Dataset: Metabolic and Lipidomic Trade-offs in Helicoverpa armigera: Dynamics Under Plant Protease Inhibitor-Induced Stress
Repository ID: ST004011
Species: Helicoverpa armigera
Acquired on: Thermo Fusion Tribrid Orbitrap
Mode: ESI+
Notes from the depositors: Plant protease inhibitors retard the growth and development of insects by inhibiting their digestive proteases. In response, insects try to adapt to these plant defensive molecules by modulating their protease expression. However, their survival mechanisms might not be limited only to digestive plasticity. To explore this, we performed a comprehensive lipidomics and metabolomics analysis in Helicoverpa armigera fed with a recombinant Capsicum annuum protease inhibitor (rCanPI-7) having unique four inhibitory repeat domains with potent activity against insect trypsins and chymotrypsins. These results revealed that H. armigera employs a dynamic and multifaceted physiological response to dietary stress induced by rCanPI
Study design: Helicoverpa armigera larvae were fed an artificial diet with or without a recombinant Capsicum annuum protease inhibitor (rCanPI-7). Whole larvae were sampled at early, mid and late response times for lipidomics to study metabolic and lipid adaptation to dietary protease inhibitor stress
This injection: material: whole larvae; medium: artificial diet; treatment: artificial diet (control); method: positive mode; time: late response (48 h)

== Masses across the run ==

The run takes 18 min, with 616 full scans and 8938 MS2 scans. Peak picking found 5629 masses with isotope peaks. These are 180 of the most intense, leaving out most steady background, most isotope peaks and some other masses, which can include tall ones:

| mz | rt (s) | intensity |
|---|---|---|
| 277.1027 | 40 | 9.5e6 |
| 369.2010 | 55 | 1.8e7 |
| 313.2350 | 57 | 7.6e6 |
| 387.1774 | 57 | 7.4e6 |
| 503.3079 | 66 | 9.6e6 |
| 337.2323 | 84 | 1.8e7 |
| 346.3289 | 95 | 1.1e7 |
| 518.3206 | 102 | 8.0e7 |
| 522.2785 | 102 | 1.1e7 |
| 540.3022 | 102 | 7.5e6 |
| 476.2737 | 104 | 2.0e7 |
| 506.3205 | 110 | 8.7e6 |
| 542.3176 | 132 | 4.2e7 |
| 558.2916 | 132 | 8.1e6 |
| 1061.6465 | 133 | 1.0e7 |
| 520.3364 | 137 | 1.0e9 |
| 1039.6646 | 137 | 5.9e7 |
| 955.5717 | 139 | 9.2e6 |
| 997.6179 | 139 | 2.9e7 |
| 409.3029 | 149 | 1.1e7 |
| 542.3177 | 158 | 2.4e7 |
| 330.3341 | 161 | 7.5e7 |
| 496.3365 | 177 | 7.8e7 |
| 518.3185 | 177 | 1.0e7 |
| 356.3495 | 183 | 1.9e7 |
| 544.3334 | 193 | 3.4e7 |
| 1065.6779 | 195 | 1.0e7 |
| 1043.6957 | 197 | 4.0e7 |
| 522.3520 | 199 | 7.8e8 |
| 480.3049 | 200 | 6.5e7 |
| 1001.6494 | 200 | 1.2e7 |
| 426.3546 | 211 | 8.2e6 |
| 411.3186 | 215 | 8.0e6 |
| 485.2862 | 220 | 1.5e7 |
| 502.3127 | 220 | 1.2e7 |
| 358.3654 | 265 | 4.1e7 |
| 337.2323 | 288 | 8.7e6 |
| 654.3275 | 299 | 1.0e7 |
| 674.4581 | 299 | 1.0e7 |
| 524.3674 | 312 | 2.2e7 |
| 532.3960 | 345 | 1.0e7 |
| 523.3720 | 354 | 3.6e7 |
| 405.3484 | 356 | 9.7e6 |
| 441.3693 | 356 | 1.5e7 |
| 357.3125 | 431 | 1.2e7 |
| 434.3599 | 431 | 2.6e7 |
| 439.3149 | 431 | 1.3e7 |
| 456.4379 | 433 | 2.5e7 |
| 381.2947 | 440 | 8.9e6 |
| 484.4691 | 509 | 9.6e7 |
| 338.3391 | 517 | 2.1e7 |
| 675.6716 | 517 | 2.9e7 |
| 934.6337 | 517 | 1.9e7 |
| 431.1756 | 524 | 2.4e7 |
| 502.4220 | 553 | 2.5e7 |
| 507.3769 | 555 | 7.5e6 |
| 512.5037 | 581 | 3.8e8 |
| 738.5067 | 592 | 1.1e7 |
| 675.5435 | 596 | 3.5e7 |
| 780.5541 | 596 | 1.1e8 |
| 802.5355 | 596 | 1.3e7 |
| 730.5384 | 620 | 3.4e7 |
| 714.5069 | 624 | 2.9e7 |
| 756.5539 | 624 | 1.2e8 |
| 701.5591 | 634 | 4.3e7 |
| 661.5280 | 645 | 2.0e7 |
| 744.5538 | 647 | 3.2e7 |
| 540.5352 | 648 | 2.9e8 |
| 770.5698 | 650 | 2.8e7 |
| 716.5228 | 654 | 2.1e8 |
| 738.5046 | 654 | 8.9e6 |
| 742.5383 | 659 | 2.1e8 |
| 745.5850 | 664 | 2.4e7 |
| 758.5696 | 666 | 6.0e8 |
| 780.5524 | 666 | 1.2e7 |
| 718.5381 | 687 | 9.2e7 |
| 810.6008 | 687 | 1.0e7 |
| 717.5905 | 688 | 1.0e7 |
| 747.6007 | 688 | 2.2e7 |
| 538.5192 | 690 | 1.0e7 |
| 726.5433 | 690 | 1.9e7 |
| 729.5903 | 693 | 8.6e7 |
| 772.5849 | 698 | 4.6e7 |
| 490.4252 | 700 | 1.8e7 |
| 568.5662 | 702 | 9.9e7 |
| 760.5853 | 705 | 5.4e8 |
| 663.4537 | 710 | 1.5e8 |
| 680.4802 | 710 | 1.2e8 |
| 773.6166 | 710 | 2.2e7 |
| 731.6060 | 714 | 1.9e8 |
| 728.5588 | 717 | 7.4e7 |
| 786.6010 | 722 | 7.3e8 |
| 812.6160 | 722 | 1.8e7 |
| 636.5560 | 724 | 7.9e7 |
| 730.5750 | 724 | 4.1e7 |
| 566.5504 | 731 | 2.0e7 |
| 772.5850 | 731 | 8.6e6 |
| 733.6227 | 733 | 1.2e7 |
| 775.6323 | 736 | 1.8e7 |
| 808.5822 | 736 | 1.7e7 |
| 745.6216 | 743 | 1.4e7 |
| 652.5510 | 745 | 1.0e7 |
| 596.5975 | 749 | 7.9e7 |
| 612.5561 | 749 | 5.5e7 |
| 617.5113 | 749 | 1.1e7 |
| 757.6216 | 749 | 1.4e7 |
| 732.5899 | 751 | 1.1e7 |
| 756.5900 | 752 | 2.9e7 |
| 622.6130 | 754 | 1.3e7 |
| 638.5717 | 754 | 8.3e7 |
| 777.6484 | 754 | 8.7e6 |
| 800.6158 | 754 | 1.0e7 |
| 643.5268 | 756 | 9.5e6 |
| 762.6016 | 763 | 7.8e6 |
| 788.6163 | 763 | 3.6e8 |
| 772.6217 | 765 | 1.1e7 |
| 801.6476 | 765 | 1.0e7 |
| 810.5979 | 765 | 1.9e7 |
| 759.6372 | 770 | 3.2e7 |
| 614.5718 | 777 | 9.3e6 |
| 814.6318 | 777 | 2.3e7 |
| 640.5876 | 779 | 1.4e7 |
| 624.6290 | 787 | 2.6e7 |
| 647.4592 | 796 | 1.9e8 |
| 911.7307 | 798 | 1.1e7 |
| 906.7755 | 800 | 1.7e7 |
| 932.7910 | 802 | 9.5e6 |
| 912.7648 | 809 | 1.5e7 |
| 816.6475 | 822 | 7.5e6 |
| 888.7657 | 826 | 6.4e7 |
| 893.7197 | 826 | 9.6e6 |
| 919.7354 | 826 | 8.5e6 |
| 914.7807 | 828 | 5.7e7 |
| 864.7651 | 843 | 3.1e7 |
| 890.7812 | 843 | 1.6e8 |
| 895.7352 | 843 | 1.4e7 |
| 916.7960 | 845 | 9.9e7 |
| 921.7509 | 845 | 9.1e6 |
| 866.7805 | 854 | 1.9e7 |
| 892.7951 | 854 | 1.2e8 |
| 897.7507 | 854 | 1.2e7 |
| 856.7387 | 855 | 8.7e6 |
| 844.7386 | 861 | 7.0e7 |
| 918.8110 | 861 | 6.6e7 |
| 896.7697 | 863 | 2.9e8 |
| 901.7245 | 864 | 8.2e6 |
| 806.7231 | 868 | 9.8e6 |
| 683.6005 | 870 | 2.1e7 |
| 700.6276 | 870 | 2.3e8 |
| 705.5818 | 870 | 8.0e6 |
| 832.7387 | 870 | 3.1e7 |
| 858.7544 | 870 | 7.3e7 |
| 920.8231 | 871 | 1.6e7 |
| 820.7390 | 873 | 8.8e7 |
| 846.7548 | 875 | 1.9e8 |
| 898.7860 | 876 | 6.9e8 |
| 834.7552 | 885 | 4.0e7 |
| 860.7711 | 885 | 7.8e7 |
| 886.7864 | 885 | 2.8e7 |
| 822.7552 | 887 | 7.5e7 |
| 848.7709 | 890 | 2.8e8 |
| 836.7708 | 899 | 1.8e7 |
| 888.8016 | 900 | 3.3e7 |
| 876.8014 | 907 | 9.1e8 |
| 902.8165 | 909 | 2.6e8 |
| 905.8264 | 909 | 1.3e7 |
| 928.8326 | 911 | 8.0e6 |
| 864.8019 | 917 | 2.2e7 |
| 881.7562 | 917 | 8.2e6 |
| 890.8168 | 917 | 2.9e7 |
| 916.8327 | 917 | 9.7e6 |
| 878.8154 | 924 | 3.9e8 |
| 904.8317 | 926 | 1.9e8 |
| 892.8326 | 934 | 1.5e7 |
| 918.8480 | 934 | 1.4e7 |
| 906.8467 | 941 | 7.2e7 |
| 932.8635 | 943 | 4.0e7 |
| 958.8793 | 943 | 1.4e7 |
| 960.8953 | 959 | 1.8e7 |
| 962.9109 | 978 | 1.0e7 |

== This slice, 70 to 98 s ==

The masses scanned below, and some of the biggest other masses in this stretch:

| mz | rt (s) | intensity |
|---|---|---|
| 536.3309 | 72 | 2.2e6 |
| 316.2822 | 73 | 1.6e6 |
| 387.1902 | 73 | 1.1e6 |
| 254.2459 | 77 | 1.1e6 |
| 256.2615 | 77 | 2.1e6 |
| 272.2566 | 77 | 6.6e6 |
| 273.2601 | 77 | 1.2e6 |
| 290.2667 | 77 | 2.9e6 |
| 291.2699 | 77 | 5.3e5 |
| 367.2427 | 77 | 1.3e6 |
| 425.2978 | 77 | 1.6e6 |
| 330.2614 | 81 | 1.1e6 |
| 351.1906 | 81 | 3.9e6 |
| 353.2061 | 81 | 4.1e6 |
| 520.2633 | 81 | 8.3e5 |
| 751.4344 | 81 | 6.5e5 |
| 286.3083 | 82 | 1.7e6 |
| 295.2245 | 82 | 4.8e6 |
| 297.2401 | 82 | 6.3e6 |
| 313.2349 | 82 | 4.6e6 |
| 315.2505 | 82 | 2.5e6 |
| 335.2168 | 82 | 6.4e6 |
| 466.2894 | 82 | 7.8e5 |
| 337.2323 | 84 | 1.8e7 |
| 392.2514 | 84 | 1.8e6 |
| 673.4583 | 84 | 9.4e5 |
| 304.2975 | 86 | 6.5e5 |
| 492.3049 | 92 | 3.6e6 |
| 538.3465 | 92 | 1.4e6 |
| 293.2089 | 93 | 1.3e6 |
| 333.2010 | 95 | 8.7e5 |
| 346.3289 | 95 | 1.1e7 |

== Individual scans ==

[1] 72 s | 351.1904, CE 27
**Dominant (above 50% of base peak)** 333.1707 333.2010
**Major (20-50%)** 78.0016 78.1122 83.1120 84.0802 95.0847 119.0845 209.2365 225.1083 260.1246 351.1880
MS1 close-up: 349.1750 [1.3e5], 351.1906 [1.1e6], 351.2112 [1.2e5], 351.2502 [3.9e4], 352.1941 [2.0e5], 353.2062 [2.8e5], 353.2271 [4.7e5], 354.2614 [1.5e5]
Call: Neutral losses: C3H9NO2 to 260.1246. Low-mass fragments fit 119.0845 C9H11+, 95.0847 C7H11+, 84.0802 C5H10N+. Formula: undetermined. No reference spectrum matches.

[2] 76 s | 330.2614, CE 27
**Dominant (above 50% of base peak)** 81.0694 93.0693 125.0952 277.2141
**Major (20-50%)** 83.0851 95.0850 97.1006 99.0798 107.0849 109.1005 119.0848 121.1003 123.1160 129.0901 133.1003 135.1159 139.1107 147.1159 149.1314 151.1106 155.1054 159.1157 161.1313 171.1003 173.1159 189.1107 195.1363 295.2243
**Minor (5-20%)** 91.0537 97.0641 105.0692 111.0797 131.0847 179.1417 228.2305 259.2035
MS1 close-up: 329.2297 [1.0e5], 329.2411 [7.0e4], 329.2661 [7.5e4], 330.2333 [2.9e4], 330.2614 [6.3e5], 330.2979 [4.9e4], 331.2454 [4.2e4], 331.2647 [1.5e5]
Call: Ion C18H36NO4+, likely [M+NH4]+ of C18H32O4; structure open. Estimated probability 0.95.
Peak assignments: 81.0694: C6H9+; 83.0851: C6H11+; 91.0537: C7H7+; 93.0693: C7H9+; 95.0850: C7H11+; 97.0641: C6H9O+; 97.1006: C7H13+; 99.0798: C6H11O+; 105.0692: C8H9+; 107.0849: C8H11+; 109.1005: C8H13+; 111.0797: C7H11O+; 119.0848: C9H11+; 121.1003: C9H13+; 123.1160: C9H15+; 125.0952: C8H13O+; 129.0901: C7H13O2+; 131.0847: C10H11+; 133.1003: C10H13+; 135.1159: C10H15+; 139.1107: C9H15O+ loss of C9H21NO3; 147.1159: C11H15+; 149.1314: C11H17+; 151.1106: C10H15O+; 155.1054: C9H15O2+ loss of C9H21NO2; 159.1157: C12H15+; 161.1313: C12H17+; 171.1003: C9H15O3+ loss of C9H21NO; 173.1159: C9H17O3+ loss of C9H19NO; 179.1417: C12H19O+; 189.1107: C9H17O4+ loss of C9H19N; 228.2305: C14H30NO+ loss of C4H6O3; 259.2035: C18H27O+; 277.2141: C18H29O2+ loss of 2 H2O + NH3; 295.2243: C18H31O3+ loss of H2O + NH3

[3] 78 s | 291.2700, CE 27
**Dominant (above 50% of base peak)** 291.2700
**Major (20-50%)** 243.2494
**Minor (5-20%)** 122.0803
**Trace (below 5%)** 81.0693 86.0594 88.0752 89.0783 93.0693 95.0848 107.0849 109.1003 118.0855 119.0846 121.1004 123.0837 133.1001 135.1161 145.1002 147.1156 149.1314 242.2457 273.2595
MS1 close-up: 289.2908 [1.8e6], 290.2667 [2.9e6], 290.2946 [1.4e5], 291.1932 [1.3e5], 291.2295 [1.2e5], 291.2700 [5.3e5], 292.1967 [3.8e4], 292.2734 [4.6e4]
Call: Best ion formula, uncertain: C16H36NO3+. The selected precursor is its M+1 isotope peak.

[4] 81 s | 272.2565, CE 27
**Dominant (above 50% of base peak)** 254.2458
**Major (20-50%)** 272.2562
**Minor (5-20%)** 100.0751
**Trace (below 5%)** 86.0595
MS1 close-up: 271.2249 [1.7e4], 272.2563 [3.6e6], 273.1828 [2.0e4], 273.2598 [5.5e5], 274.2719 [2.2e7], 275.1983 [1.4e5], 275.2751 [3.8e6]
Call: The ion is C16H34NO2+. May be an in-source fragment. Estimated probability 1.00.
Peak assignments: 86.0595: C4H8NO+ loss of C12H26O; 100.0751: C5H10NO+ loss of C11H24O; 254.2458: C16H32NO+ loss of H2O; 272.2562: precursor

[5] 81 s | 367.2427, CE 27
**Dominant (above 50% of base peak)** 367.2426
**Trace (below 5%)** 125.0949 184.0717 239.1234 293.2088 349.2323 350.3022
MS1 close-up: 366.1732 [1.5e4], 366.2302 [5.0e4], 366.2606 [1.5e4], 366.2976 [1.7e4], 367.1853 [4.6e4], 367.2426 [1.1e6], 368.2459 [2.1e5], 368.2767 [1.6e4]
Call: Neutral losses: H2O to 349.2323. Candidate ion formulas, none certain: C19H36NaO5+, score 0.42. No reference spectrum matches.

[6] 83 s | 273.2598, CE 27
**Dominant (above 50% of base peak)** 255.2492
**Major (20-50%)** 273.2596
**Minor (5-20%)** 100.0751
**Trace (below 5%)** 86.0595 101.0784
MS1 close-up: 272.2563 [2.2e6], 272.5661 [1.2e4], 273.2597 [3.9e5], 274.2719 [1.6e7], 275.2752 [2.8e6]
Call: Best ion formula, uncertain: C16H34NO2+. The selected precursor is its M+1 isotope peak.

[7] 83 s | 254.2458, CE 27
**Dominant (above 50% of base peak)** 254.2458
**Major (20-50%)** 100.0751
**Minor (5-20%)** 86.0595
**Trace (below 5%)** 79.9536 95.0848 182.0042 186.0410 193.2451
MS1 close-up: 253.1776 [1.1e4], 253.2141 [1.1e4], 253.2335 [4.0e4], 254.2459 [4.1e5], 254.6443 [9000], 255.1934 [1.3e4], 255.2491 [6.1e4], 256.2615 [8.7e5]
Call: Comes out with scan 4, which has this ion among its fragments, so it may be a piece formed before the scan. From this scan alone: The ion is C16H32NO+. Estimated probability 1.00.
Peak assignments: 86.0595: C4H8NO+ loss of C12H24; 95.0848: C7H11+ loss of C9H21NO; 100.0751: C5H10NO+ loss of C11H22; 254.2458: precursor

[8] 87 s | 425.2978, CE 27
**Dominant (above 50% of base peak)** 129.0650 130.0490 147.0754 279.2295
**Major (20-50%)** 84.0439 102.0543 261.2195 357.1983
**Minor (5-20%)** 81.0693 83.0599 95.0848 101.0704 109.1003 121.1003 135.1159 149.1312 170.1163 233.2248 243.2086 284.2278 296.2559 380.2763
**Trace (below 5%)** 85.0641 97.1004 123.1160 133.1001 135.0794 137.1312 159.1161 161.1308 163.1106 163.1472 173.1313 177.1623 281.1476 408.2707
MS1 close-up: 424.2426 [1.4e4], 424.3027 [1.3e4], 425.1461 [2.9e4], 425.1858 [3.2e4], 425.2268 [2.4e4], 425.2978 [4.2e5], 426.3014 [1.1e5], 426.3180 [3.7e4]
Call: Ion C23H41N2O5+, likely [M+H]+ of C23H40N2O5; structure open. A better scan would help confirm this. Estimated probability 0.82.
Peak assignments: 81.0693: C6H9+; 83.0599: C4H7N2+; 84.0439: C4H6NO+; 95.0848: C7H11+; 101.0704: C4H9N2O+; 102.0543: C4H8NO2+; 109.1003: C8H13+; 121.1003: C9H13+; 123.1160: C9H15+; 129.0650: C5H9N2O2+; 130.0490: C5H8NO3+; 133.1001: C10H13+; 135.1159: C10H15+; 137.1312: C10H17+; 147.0754: C5H11N2O3+; 149.1312: C11H17+; 170.1163: C9H16NO2+; 177.1623: C13H21+; 233.2248: C17H29+ loss of C6H12N2O5; 243.2086: C18H27+ loss of C5H14N2O5; 261.2195: C18H29O+ loss of C5H12N2O4; 279.2295: C18H31O2+ loss of C5H10N2O3; 296.2559: C18H34NO2+ loss of C5H7NO3; 380.2763: C22H38NO4+ loss of CH3NO

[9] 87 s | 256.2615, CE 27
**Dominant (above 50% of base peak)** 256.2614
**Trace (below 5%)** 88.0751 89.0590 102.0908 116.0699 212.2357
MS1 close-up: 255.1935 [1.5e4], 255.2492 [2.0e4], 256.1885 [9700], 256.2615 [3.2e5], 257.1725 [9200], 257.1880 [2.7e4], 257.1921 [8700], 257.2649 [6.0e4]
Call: Best ion formula, uncertain: C16H34NO+. Estimated probability 0.77.
Peak assignments: 88.0751: C4H10NO+ loss of C12H24; 102.0908: C5H12NO+ loss of C11H22; 212.2357: C14H30N+ loss of C2H4O; 256.2614: precursor

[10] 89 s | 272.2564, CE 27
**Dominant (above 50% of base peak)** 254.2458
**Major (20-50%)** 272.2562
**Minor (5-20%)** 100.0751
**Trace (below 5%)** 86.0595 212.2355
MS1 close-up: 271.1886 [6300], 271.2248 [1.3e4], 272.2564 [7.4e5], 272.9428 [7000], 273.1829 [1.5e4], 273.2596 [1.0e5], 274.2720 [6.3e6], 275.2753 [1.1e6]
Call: Ion C16H34NO2+, likely [M+H]+ of C16H33NO2; structure open. Estimated probability 0.80.
Peak assignments: 86.0595: C4H8NO+ loss of C12H26O; 100.0751: C5H10NO+ loss of C11H24O; 254.2458: C16H32NO+ loss of H2O; 272.2562: precursor
Structure candidates for C16H33NO2 [M+H]+, most likely first: CCCCCCCCCCCCN1CCOC(O)C1 (in silico) (0.11); other (0.89)

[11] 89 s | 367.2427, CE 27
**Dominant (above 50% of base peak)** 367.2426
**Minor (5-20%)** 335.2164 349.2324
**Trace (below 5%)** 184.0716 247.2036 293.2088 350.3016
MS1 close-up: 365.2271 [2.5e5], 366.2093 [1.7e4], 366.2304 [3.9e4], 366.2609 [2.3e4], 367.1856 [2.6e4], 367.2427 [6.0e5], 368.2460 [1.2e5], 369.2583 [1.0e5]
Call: Best ion formula, uncertain: C19H36NaO5+. Estimated probability 0.63.
Peak assignments: 335.2164: C18H32NaO4+ loss of CH4O; 349.2324: C19H34NaO4+ loss of H2O; 367.2426: precursor
Structure candidates for C19H36O5 [M+Na]+, most likely first: bempedoic acid, CC(C)(CCCCCC(O)CCCCCC(C)(C)C(=O)O)C(=O)O (0.21); other (0.79)

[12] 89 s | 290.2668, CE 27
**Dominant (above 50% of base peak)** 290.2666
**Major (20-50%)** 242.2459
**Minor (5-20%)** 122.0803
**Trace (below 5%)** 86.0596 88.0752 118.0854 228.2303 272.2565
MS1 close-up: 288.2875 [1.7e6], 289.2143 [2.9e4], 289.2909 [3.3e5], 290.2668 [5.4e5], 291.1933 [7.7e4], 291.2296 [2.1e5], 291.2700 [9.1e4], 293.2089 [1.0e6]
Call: Ion C16H36NO3+, likely [M+H]+ of C16H35NO3; structure open. Estimated probability 0.79.
Peak assignments: 88.0752: C4H10NO+; 118.0854: C5H12NO2+ loss of C11H24O; 122.0803: C4H12NO3+ loss of C12H24; 242.2459: C15H32NO+ loss of CH4O2; 272.2565: C16H34NO2+ loss of H2O; 290.2666: precursor
Structure candidates for C16H35NO3 [M+H]+, most likely first: N,N-bis(2-hydroxyethyl)dodecan-1-amine oxide, CCCCCCCCCCCC[N+]([O-])(CCO)CCO (0.46); other (0.54)

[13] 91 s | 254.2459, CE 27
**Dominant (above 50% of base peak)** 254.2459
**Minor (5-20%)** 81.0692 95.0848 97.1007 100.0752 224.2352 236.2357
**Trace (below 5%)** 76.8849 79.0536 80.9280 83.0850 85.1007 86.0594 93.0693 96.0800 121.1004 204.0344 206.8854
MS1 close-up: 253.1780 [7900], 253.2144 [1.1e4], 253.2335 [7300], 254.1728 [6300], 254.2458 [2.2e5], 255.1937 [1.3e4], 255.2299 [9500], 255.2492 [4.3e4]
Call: Appears at about the same time as scan 10, and the two masses fit one molecule, C16H33NO2, as [M+H]+ there and [M+H-H2O]+ here. So this ion is probably C16H32NO+.
Peak assignments: 79.0536: C6H7+; 81.0692: C6H9+ loss of C10H23NO; 83.0850: C6H11+ loss of C10H21NO; 85.1007: C6H13+ loss of C10H19NO; 86.0594: C4H8NO+ loss of C12H24; 93.0693: C7H9+; 95.0848: C7H11+ loss of C9H21NO; 96.0800: C6H10N+ loss of C10H22O; 97.1007: C7H13+ loss of C9H19NO; 100.0752: C5H10NO+ loss of C11H22; 121.1004: C9H13+; 224.2352: C15H30N+ loss of CH2O; 236.2357: C16H30N+ loss of H2O; 254.2459: precursor

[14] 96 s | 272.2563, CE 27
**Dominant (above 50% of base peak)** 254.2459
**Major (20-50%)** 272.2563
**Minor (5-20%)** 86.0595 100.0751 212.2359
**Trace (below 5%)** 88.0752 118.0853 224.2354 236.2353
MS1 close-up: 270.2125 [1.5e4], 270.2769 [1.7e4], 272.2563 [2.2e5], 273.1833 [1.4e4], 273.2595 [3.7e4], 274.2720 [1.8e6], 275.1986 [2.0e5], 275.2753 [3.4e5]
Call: Ion C16H34NO2+, likely [M+H]+ of C16H33NO2; structure open. Estimated probability 0.96.
Peak assignments: 86.0595: C4H8NO+ loss of C12H26O; 88.0752: C4H10NO+ loss of C12H24O; 100.0751: C5H10NO+ loss of C11H24O; 212.2359: C14H30N+ loss of C2H4O2; 254.2459: C16H32NO+ loss of H2O; 272.2563: precursor

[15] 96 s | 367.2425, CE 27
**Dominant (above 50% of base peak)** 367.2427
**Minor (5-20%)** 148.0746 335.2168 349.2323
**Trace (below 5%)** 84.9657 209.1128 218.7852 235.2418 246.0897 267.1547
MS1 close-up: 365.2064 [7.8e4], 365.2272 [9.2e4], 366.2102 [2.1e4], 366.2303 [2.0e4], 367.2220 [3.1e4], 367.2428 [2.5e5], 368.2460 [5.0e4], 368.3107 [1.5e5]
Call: Candidate ion formulas, none certain: C16H35N2O7+, score 0.39. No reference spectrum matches.

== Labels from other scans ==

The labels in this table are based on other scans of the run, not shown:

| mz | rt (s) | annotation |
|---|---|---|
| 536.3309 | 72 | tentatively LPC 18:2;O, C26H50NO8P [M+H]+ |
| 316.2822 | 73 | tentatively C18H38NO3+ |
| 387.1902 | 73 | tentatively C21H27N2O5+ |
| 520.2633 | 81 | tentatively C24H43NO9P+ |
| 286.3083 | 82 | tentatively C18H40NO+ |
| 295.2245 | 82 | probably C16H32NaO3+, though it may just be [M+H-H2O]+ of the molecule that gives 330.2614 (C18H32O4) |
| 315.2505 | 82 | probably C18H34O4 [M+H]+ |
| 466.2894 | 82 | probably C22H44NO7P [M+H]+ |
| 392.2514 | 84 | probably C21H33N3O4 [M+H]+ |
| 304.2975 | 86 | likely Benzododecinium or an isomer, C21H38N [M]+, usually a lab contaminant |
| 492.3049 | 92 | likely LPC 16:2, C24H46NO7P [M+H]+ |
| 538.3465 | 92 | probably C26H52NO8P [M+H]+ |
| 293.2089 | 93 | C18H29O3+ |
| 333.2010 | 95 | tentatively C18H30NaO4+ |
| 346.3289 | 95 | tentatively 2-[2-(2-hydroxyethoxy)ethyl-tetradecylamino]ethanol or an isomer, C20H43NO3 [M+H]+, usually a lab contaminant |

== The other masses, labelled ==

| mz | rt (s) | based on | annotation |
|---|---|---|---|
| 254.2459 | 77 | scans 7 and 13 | C16H32NO+ |
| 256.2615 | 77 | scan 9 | tentatively C16H34NO+ |
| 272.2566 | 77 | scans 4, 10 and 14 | probably C16H33NO2 [M+H]+ |
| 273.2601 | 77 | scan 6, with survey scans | probably an isotope peak of 272.2566 |
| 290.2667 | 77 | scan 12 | probably C16H35NO3 [M+H]+ |
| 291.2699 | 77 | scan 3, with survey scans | probably an isotope peak of 290.2667 |
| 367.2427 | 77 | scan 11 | tentatively C19H36NaO5+ |
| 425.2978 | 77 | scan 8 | probably C23H40N2O5 [M+H]+ |
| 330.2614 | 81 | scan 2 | probably C18H32O4 [M+NH4]+ |
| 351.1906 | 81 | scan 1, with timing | probably [M+K]+ of the molecule that gives 330.2614 (C18H32O4) |
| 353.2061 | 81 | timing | probably [M+K]+ of the molecule that gives 315.2505 (C18H34O4) |
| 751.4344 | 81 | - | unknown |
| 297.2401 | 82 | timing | probably [M+H-H2O]+ of the molecule that gives 315.2505 (C18H34O4) |
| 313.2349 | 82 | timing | probably [M+H]+ of the molecule that gives 330.2614 (C18H32O4) |
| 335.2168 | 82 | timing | probably [M+Na]+ of the molecule that gives 330.2614 (C18H32O4) |
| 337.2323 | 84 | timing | probably [M+Na]+ of the molecule that gives 315.2505 (C18H34O4) |
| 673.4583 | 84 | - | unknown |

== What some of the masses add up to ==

- At 81 s, 4 masses probably come from one molecule, C18H32O4: 330.2614 [M+NH4]+, 313.2349 [M+H]+, 335.2168 [M+Na]+ and 351.1906 [M+K]+.
- At 82 s, 4 masses probably come from one molecule, C18H34O4: 315.2505 [M+H]+, 337.2323 [M+Na]+, 353.2061 [M+K]+ and 297.2401 [M+H-H2O]+.